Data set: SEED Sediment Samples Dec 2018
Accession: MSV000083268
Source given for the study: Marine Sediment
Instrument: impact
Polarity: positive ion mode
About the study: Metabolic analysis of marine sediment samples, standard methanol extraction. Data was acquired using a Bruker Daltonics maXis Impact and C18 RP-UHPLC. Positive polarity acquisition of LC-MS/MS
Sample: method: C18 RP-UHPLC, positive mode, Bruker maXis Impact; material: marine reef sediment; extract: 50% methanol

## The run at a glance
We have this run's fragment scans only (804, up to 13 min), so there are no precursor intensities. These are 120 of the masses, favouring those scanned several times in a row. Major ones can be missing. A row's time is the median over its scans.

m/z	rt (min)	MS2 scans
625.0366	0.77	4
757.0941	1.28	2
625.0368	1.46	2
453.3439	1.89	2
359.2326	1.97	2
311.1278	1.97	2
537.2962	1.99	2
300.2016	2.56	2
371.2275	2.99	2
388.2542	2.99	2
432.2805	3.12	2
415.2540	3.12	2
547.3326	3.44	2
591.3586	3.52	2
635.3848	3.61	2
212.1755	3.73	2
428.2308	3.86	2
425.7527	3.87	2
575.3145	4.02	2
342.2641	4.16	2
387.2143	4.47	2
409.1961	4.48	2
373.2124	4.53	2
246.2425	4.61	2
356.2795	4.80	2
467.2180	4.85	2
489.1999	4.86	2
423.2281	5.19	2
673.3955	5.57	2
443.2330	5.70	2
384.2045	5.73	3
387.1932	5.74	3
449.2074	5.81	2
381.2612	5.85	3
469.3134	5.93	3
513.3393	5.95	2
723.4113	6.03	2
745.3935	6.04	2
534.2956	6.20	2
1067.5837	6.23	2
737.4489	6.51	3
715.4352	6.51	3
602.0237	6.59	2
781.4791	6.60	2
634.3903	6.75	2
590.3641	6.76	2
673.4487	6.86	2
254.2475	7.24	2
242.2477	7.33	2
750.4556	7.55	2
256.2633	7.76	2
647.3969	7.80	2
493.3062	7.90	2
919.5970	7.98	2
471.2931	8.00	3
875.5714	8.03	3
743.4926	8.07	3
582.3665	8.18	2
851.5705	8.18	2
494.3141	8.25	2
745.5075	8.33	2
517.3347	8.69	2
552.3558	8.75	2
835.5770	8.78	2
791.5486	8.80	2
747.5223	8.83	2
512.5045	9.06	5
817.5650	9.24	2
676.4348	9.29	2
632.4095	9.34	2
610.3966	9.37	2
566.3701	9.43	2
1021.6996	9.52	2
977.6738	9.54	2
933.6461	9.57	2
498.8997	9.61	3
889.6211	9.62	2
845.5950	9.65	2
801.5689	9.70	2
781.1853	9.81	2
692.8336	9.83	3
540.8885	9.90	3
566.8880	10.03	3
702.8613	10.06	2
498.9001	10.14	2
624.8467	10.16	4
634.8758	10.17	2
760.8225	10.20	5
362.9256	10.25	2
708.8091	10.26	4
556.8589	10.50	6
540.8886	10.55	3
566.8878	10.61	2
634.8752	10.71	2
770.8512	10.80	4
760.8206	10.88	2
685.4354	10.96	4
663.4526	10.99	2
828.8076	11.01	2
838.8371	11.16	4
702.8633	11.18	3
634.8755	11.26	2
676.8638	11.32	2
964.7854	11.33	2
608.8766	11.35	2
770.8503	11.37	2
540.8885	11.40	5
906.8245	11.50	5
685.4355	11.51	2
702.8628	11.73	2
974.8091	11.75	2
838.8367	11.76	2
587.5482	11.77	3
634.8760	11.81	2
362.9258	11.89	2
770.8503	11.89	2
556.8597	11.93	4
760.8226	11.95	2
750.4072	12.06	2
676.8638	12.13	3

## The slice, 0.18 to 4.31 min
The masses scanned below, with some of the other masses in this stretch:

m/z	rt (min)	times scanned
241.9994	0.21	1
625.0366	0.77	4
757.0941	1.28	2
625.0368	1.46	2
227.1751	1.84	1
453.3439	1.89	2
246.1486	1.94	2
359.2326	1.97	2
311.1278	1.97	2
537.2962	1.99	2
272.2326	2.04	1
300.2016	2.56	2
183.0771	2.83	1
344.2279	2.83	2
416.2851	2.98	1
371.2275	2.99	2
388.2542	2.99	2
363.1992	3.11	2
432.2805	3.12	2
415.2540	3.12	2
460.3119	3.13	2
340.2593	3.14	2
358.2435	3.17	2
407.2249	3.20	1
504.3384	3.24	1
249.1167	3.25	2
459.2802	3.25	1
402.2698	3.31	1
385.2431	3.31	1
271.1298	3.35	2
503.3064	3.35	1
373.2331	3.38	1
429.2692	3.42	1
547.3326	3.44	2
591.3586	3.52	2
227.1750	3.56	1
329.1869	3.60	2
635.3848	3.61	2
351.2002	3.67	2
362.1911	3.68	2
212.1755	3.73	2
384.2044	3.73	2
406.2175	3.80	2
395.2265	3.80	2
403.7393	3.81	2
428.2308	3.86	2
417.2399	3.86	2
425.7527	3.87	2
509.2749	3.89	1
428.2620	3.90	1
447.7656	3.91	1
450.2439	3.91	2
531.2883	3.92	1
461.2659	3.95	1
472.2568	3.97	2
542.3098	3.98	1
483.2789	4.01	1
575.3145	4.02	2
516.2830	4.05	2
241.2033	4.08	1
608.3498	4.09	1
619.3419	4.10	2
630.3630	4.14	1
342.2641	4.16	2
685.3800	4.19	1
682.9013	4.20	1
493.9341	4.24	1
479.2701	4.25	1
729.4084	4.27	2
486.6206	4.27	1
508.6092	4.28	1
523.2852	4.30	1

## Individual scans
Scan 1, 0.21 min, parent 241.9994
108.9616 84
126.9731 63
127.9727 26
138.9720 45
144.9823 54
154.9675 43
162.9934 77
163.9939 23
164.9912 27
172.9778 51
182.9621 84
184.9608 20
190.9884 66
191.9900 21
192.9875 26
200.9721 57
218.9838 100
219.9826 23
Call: Reads as inorganic or metal-containing ion. Estimated probability 0.80.

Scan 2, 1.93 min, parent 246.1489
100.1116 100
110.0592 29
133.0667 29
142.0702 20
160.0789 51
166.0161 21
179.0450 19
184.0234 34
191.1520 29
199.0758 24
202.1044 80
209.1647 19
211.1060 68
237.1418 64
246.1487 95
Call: Best ion formula, uncertain: C15H20NO2+. This scan alone may not settle the call. Much of the strong signal is not assigned to this ion.

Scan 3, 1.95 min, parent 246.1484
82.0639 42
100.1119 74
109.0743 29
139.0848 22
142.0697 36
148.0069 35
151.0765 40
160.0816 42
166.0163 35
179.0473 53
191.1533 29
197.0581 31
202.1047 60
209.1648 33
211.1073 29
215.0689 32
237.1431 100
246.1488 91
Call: Best ion formula, uncertain: C15H20NO2+. This scan alone may not settle the call. Much of the strong signal is not assigned to this ion.

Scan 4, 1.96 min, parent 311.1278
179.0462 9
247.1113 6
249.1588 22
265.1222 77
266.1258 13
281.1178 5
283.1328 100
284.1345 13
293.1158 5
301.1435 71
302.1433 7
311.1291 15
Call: Best ion formula, uncertain: C19H19O4+. Estimated probability 0.88.

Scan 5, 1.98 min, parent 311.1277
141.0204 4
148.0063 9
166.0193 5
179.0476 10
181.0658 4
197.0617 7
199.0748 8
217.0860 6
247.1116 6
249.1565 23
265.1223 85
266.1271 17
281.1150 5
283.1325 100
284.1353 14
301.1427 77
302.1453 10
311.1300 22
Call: Best ion formula, uncertain: C19H19O4+. Estimated probability 0.88.

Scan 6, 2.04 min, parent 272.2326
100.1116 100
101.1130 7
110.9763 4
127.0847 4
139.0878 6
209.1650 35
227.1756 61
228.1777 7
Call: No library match. Ranked ion formulas (unconfirmed): C14H30N3O2+, score 0.10. Fragments with one fitting formula: 100.1116 C6H14N+.

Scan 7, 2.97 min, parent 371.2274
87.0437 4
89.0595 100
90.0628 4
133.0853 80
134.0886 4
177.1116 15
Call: C16H34O9, seen as [M+H]+; assigned to Octaethylene glycol, OCCOCCOCCOCCOCCOCCOCCOCCO. Estimated probability 0.92.
Ranked candidates for C16H34O9 [M+H]+: 0.92 Octaethylene glycol, OCCOCCOCCOCCOCCOCCOCCOCCO; 0.08 other

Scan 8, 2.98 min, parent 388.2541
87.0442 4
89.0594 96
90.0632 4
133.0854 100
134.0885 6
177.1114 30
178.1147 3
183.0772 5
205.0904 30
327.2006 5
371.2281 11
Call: Appears at about the same time as scan 7, and the two masses fit one molecule, C16H34O9, as [M+H]+ there and [M+NH4]+ here. Likely Octaethylene glycol, OCCOCCOCCOCCOCCOCCOCCOCCO (C16H34O9, [M+NH4]+). Estimated probability 0.88.
Ranked candidates for C16H34O9 [M+NH4]+: 0.88 Octaethylene glycol, OCCOCCOCCOCCOCCOCCOCCOCCO; 0.12 other

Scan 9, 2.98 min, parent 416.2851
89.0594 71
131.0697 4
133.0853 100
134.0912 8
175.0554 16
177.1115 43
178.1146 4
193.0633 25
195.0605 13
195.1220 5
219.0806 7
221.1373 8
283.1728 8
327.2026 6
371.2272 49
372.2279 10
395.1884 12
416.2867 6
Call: Fragments: 371.2272 C16H35O9+, 133.0853 C6H13O3+, 89.0594 C4H9O2+. Ion C18H42NO9+, likely [M+NH4]+ of C18H38O9; structure open. Estimated probability 0.82.
Ranked candidates for C18H38O9 [M+NH4]+: 0.41 3,6,9,12,15,18,21,24-octaoxahexacosan-1-ol, CCOCCOCCOCCOCCOCCOCCOCCOCCO; 0.59 other

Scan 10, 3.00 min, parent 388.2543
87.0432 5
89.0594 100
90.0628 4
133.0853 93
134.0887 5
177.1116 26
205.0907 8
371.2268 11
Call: Comes out with scan 7, and together they fit one molecule, C16H34O9, as [M+H]+ there and [M+NH4]+ here. Likely Octaethylene glycol, OCCOCCOCCOCCOCCOCCOCCOCCO (C16H34O9, [M+NH4]+). Estimated probability 0.90. Class: Organooxygen compounds.
Ranked candidates for C16H34O9 [M+NH4]+: 0.90 Octaethylene glycol, OCCOCCOCCOCCOCCOCCOCCOCCO; 0.10 other

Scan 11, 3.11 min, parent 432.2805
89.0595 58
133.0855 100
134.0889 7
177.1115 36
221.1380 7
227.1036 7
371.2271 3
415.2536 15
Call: Likely Nonaethylene glycol, OCCOCCOCCOCCOCCOCCOCCOCCOCCO (C18H38O10, [M+NH4]+). Estimated probability 0.87.
Ranked candidates for C18H38O10 [M+NH4]+: 0.87 Nonaethylene glycol, OCCOCCOCCOCCOCCOCCOCCOCCOCCO; 0.13 other

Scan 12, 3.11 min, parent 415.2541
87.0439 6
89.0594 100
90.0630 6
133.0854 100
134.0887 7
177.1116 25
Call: Appears at about the same time as scan 11, and together they fit one molecule, C18H38O10, as [M+NH4]+ there and [M+H]+ here. Assigned ions: 177.1116 C8H17O4+, 133.0854 C6H13O3+, 89.0594 C4H9O2+, 87.0439 C4H7O2+. Neutral formula C18H38O10 ([M+H]+); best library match Nonaethylene glycol, SMILES OCCOCCOCCOCCOCCOCCOCCOCCOCCO.

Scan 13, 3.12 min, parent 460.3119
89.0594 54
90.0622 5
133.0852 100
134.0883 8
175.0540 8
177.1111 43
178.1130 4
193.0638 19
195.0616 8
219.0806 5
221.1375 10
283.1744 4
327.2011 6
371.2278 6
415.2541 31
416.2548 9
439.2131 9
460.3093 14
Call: Tentatively PEG-10EO, CCOCCOCCOCCOCCOCCOCCOCCOCCOCCO (C20H42O10, [M+NH4]+). Estimated probability 0.52. Class: Organooxygen compounds.
Ranked candidates for C20H42O10 [M+NH4]+: 0.52 PEG-10EO, CCOCCOCCOCCOCCOCCOCCOCCOCCOCCO; 0.48 other

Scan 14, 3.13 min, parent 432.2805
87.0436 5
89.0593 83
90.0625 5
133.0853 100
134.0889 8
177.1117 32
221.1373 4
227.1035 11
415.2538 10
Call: Peaks explained: 133.0853 C6H13O3+, 89.0593 C4H9O2+. Likely Nonaethylene glycol, OCCOCCOCCOCCOCCOCCOCCOCCOCCO (C18H38O10, [M+NH4]+). Estimated probability 0.87.
Ranked candidates for C18H38O10 [M+NH4]+: 0.87 Nonaethylene glycol, OCCOCCOCCOCCOCCOCCOCCOCCOCCO; 0.13 other

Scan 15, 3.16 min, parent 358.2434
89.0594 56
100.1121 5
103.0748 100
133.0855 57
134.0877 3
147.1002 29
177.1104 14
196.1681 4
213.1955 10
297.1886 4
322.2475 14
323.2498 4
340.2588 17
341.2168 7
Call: Tentatively COCCOCCOCCOCCOCCOCCOCCO (C15H32O8, [M+NH4]+). This scan alone may not settle the call. Estimated probability 0.70.
Ranked candidates for C15H32O8 [M+NH4]+: 0.70 COCCOCCOCCOCCOCCOCCOCCO; 0.30 other

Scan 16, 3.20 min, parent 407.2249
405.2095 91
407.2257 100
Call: Best ion formula, uncertain: C17H36NaO9+. Another ion of the same compound would help confirm this.

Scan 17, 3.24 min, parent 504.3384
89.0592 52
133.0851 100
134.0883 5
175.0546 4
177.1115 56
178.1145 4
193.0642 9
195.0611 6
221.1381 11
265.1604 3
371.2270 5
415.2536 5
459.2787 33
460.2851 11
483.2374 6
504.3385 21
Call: Fragment formulas: 459.2787 C20H43O11+, 177.1115 C8H17O4+, 133.0851 C6H13O3+, 89.0592 C4H9O2+. Tentatively CCOCCOCCOCCOCCOCCOCCOCCOCCOCCOCCO (C22H46O11, [M+NH4]+). Estimated probability 0.61. Class: Organooxygen compounds.
Ranked candidates for C22H46O11 [M+NH4]+: 0.61 CCOCCOCCOCCOCCOCCOCCOCCOCCOCCOCCO; 0.03 OCCOCCOCCOCCOCCCCOCCOCCOCCOCCOCCO; 0.36 other

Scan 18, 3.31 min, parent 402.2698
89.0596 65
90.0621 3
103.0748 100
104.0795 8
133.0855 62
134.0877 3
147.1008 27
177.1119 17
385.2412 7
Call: Assigned product ions: 385.2412 C17H37O9+, 177.1119 C8H17O4+, 147.1008 C7H15O3+, 133.0855 C6H13O3+, 103.0748 C5H11O2+, 89.0596 C4H9O2+. Likely COCCOCCOCCOCCOCCOCCOCCOCCO (C17H36O9, [M+NH4]+). Estimated probability 0.77.
Ranked candidates for C17H36O9 [M+NH4]+: 0.77 COCCOCCOCCOCCOCCOCCOCCOCCO; 0.23 other

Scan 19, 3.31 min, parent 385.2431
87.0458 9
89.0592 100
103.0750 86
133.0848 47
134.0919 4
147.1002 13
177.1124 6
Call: Elutes with scan 18, and together they fit one molecule, C17H36O9, as [M+NH4]+ there and [M+H]+ here. Peaks explained: 133.0848 C6H13O3+, 103.0750 C5H11O2+, 89.0592 C4H9O2+. Tentatively COCCOCCOCCOCCOCCOCCOCCOCCO (C17H36O9, [M+H]+). Estimated probability 0.67. Class: Organooxygen compounds.
Ranked candidates for C17H36O9 [M+H]+: 0.67 COCCOCCOCCOCCOCCOCCOCCOCCO; 0.33 other

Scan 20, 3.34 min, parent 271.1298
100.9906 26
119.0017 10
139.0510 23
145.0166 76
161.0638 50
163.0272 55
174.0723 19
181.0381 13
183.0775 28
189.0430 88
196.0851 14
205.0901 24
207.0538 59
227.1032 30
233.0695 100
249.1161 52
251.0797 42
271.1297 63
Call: Probably not a sample metabolite as such: calcium adduct ion, CaC9H24N2O3Na+. Estimated probability 0.55.

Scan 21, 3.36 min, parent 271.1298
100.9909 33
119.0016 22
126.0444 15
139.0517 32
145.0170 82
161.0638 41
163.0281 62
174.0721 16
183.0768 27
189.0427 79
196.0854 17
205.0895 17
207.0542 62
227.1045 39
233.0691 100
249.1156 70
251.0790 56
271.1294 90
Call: Probably not a sample metabolite as such: calcium adduct ion, CaC9H24N2O3Na+. Estimated probability 0.55.

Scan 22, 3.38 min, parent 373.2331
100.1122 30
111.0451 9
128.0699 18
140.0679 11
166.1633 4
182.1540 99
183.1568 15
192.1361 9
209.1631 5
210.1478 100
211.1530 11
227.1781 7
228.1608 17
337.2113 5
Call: Assigned ions: 337.2113 C18H29N2O4+, 227.1781 C17H23+, 210.1478 C12H20NO2+, 182.1540 C11H20NO+, 128.0699 C6H10NO2+, 100.1122 C6H14N+. Likely O=C(O)CCCCC(=O)NCCCCCCNC(=O)CCCCC(=O)O (C18H32N2O6, [M+H]+). Estimated probability 0.78.
Ranked candidates for C18H32N2O6 [M+H]+: 0.78 O=C(O)CCCCC(=O)NCCCCCCNC(=O)CCCCC(=O)O; 0.22 other

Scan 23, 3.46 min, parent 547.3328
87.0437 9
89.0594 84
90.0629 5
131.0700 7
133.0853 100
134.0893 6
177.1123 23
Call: Likely dodecaethylene glycol, OCCOCCOCCOCCOCCOCCOCCOCCOCCOCCOCCOCCO (C24H50O13, [M+H]+). Estimated probability 0.83.
Ranked candidates for C24H50O13 [M+H]+: 0.83 dodecaethylene glycol, OCCOCCOCCOCCOCCOCCOCCOCCOCCOCCOCCOCCO; 0.17 other

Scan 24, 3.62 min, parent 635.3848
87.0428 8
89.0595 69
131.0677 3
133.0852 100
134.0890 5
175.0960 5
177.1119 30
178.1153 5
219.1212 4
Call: Assigned product ions: 177.1119 C8H17O4+, 175.0960 C8H15O4+, 133.0852 C6H13O3+, 89.0595 C4H9O2+. Likely HO-PEG14-OH, OCCOCCOCCOCCOCCOCCOCCOCCOCCOCCOCCOCCOCCOCCO (C28H58O15, [M+H]+). Estimated probability 0.82.
Ranked candidates for C28H58O15 [M+H]+: 0.82 HO-PEG14-OH, OCCOCCOCCOCCOCCOCCOCCOCCOCCOCCOCCOCCOCCOCCO; 0.18 other

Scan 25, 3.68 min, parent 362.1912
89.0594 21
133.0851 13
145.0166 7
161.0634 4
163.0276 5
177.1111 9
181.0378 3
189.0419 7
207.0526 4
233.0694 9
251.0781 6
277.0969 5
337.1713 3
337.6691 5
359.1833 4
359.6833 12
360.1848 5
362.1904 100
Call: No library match. Formula: undetermined. Fragments with one fitting formula: 89.0594 C4H9O2+. Often a marker: 89.0594 (polyethylene glycol unit); isomers are possible.

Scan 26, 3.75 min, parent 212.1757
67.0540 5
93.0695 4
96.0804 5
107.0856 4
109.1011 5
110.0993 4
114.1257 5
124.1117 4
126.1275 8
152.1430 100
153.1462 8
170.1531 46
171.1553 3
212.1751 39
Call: Ion C11H22N3O+, likely [M+H]+ of C11H21N3O; structure open. Estimated probability 0.75.
Ranked candidates for C11H21N3O [M+H]+: 0.41 6-epi-monanchorin, CCCCCC1OC2CCC1NC(=N)N2; 0.13 5-pentyl-9-oxa-2,4-diazabicyclo[4.2.1]non-2-en-3-amine, CCCCCC1N=C(N)NC2CCC1O2; 0.46 other

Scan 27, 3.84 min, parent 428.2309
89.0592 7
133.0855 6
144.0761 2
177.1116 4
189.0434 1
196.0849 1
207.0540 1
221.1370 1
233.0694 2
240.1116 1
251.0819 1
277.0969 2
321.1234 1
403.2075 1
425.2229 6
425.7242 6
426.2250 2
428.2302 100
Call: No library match. Formula: undetermined. Fragments with one fitting formula: 144.0761 C5H10N3O2+, 133.0855 C6H13O3+, 89.0592 C4H9O2+. Often a marker: 133.0855 (polyethylene glycol unit), 89.0592 (polyethylene glycol unit); isomers are possible.

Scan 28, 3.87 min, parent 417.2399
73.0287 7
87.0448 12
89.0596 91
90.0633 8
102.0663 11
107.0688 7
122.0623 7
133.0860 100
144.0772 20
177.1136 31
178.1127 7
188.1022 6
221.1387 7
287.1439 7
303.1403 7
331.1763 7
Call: Probably not a sample metabolite as such: magnesium adduct ion, MgC13H37N4O9+. Estimated probability 0.59.

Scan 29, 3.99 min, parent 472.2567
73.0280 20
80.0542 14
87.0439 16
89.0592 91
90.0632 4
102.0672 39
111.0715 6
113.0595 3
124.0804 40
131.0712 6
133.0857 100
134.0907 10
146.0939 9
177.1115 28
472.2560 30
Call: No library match. Formula: undetermined. Fragments with one fitting formula: 133.0857 C6H13O3+, 89.0592 C4H9O2+, 87.0439 C4H7O2+, 73.0280 C3H5O2+. Often a marker: 133.0857 (polyethylene glycol unit), 89.0592 (polyethylene glycol unit); isomers are possible.

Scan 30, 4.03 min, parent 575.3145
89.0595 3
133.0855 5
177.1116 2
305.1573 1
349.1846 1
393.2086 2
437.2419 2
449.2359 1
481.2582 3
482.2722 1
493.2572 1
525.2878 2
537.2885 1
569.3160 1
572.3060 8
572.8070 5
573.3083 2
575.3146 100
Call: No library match. Formula: undetermined. Fragments with one fitting formula: 133.0855 C6H13O3+, 89.0595 C4H9O2+. Often a marker: 133.0855 (polyethylene glycol unit), 89.0595 (polyethylene glycol unit); isomers are possible.

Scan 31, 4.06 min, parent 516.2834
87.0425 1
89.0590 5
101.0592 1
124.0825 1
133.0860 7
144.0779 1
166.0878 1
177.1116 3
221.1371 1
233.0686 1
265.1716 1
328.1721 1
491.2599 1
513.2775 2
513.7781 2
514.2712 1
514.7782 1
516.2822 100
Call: [M+NH4]+ of C22H42O10S; a weak lead is CCCCCCCCCCCCOCCOCCOCCOC(=O)CC(C(=O)O)S(=O)(=O)O or something close to it. This scan alone may not settle the call. Estimated probability 0.63.

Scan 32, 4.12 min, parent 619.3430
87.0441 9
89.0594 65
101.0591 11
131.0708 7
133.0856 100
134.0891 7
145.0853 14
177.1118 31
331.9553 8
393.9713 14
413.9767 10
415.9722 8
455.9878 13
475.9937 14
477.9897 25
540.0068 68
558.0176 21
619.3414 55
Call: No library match. Formula: undetermined. Fragments with one fitting formula: 145.0853 C7H13O3+, 133.0856 C6H13O3+, 89.0594 C4H9O2+, 87.0441 C4H7O2+. Often a marker: 133.0856 (polyethylene glycol unit), 89.0594 (polyethylene glycol unit); isomers are possible.

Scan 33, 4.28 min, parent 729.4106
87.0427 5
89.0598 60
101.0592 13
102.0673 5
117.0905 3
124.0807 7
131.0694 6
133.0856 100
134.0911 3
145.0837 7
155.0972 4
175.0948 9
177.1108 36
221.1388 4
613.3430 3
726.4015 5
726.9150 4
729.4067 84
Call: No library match. Formula: undetermined. Fragments with one fitting formula: 133.0856 C6H13O3+, 101.0592 C5H9O2+, 89.0598 C4H9O2+. Often a marker: 133.0856 (polyethylene glycol unit), 89.0598 (polyethylene glycol unit); isomers are possible.

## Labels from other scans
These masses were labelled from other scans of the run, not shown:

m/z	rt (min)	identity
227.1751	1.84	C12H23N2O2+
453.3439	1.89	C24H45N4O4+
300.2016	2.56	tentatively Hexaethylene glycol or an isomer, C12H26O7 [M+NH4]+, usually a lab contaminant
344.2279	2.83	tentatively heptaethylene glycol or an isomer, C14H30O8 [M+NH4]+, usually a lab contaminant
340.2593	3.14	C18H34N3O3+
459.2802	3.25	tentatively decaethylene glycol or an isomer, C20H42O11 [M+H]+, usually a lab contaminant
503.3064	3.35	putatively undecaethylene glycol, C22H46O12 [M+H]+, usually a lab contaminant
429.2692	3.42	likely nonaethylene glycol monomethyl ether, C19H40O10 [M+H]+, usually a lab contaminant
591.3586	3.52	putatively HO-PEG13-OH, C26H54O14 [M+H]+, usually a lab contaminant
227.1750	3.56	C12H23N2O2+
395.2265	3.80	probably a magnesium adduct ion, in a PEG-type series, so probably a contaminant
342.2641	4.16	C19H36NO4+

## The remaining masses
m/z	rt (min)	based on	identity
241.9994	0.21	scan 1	probably an inorganic or metal-containing ion
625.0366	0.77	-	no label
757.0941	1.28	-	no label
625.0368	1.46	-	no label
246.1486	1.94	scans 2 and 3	tentatively C15H20NO2+ (the spectrum may be mixed)
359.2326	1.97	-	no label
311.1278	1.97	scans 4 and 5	tentatively C19H19O4+
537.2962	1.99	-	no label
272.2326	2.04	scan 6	no label
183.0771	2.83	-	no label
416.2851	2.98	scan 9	probably C18H38O9 [M+NH4]+
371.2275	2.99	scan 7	Octaethylene glycol, C16H34O9 [M+H]+, usually a lab contaminant
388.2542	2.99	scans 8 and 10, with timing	probably [M+NH4]+ of the molecule that gives 371.2275 (Octaethylene glycol), usually a lab contaminant
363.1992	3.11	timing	probably [M+Na]+ of the molecule that gives 358.2435 (tentatively COCCOCCOCCOCCOCCOCCOCCO), usually a lab contaminant
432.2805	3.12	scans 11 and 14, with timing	probably [M+NH4]+ of the molecule that gives 415.2540 (putatively Nonaethylene glycol), usually a lab contaminant
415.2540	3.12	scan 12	putatively Nonaethylene glycol, C18H38O10 [M+H]+, usually a lab contaminant
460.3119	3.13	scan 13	tentatively PEG-10EO, C20H42O10 [M+NH4]+, usually a lab contaminant
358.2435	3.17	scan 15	tentatively COCCOCCOCCOCCOCCOCCOCCO, C15H32O8 [M+NH4]+, usually a lab contaminant
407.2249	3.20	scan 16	tentatively C17H36NaO9+
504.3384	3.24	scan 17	tentatively CCOCCOCCOCCOCCOCCOCCOCCOCCOCCOCCO, C22H46O11 [M+NH4]+, usually a lab contaminant
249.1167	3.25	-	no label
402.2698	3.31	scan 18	likely COCCOCCOCCOCCOCCOCCOCCOCCO, C17H36O9 [M+NH4]+, usually a lab contaminant
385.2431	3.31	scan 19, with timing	probably [M+H]+ of the molecule that gives 402.2698 (likely COCCOCCOCCOCCOCCOCCOCCOCCO), usually a lab contaminant
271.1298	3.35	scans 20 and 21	probably a calcium adduct ion
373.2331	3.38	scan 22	likely O=C(O)CCCCC(=O)NCCCCCCNC(=O)CCCCC(=O)O, C18H32N2O6 [M+H]+, usually a lab contaminant
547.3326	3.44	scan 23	likely dodecaethylene glycol, C24H50O13 [M+H]+, usually a lab contaminant
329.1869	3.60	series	likely an ethoxylated polymer, in a series with steps of C2H4O
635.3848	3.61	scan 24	likely HO-PEG14-OH, C28H58O15 [M+H]+, usually a lab contaminant
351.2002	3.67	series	likely an ethoxylated polymer, in a series with steps of C2H4O
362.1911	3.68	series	likely an ethoxylated polymer, in a series with steps of C2H4O
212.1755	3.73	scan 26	probably C11H21N3O [M+H]+
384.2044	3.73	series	likely an ethoxylated polymer, in a series with steps of C2H4O
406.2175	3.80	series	likely an ethoxylated polymer, in a series with steps of C2H4O
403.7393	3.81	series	likely an ethoxylated polymer, in a series with steps of C2H4O
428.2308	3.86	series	likely an ethoxylated polymer, in a series with steps of C2H4O
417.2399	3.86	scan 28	probably a magnesium adduct ion, in a PEG-type series, so probably a contaminant
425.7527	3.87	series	likely an ethoxylated polymer, in a series with steps of C2H4O
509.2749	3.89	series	likely an ethoxylated polymer, in a series with steps of C2H4O
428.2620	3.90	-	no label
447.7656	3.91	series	likely an ethoxylated polymer, in a series with steps of C2H4O
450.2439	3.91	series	likely an ethoxylated polymer, in a series with steps of C2H4O
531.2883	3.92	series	likely an ethoxylated polymer, in a series with steps of C2H4O
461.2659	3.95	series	likely an ethoxylated polymer, in a series with steps of C2H4O
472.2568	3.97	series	likely an ethoxylated polymer, in a series with steps of C2H4O
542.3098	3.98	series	likely an ethoxylated polymer, in a series with steps of C2H4O
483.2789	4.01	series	likely an ethoxylated polymer, in a series with steps of C2H4O
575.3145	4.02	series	likely an ethoxylated polymer, in a series with steps of C2H4O
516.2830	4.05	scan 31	tentatively CCCCCCCCCCCCOCCOCCOCCOC(=O)CC(C(=O)O)S(=O)(=O)O or an isomer, C22H42O10S [M+NH4]+, usually a lab contaminant
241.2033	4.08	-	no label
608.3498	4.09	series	likely an ethoxylated polymer, in a series with steps of C2H4O
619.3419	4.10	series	likely an ethoxylated polymer, in a series with steps of C2H4O
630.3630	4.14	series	likely an ethoxylated polymer, in a series with steps of C2H4O
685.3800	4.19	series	likely an ethoxylated polymer, in a series with steps of C2H4O
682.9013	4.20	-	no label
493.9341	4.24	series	likely an ethoxylated polymer, in a series with steps of C2H4O
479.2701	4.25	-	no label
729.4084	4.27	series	likely an ethoxylated polymer, in a series with steps of C2H4O
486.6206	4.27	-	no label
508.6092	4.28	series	likely an ethoxylated polymer, in a series with steps of C2H4O
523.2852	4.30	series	likely an ethoxylated polymer, in a series with steps of C2H4O

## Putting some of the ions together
- At 2.99 min, 2 masses probably come from one molecule, Octaethylene glycol (C16H34O9), usually a lab contaminant: 371.2275 [M+H]+ and 388.2542 [M+NH4]+.
- At 3.12 min, 2 masses probably come from one molecule, putatively Nonaethylene glycol (C18H38O10), usually a lab contaminant: 415.2540 [M+H]+ and 432.2805 [M+NH4]+.
- At 3.17 min, 2 masses probably come from one molecule, tentatively COCCOCCOCCOCCOCCOCCOCCO (C15H32O8), usually a lab contaminant: 358.2435 [M+NH4]+ and 363.1992 [M+Na]+.
- At 3.31 min, 2 masses probably come from one molecule, likely COCCOCCOCCOCCOCCOCCOCCOCCO (C17H36O9), usually a lab contaminant: 402.2698 [M+NH4]+ and 385.2431 [M+H]+.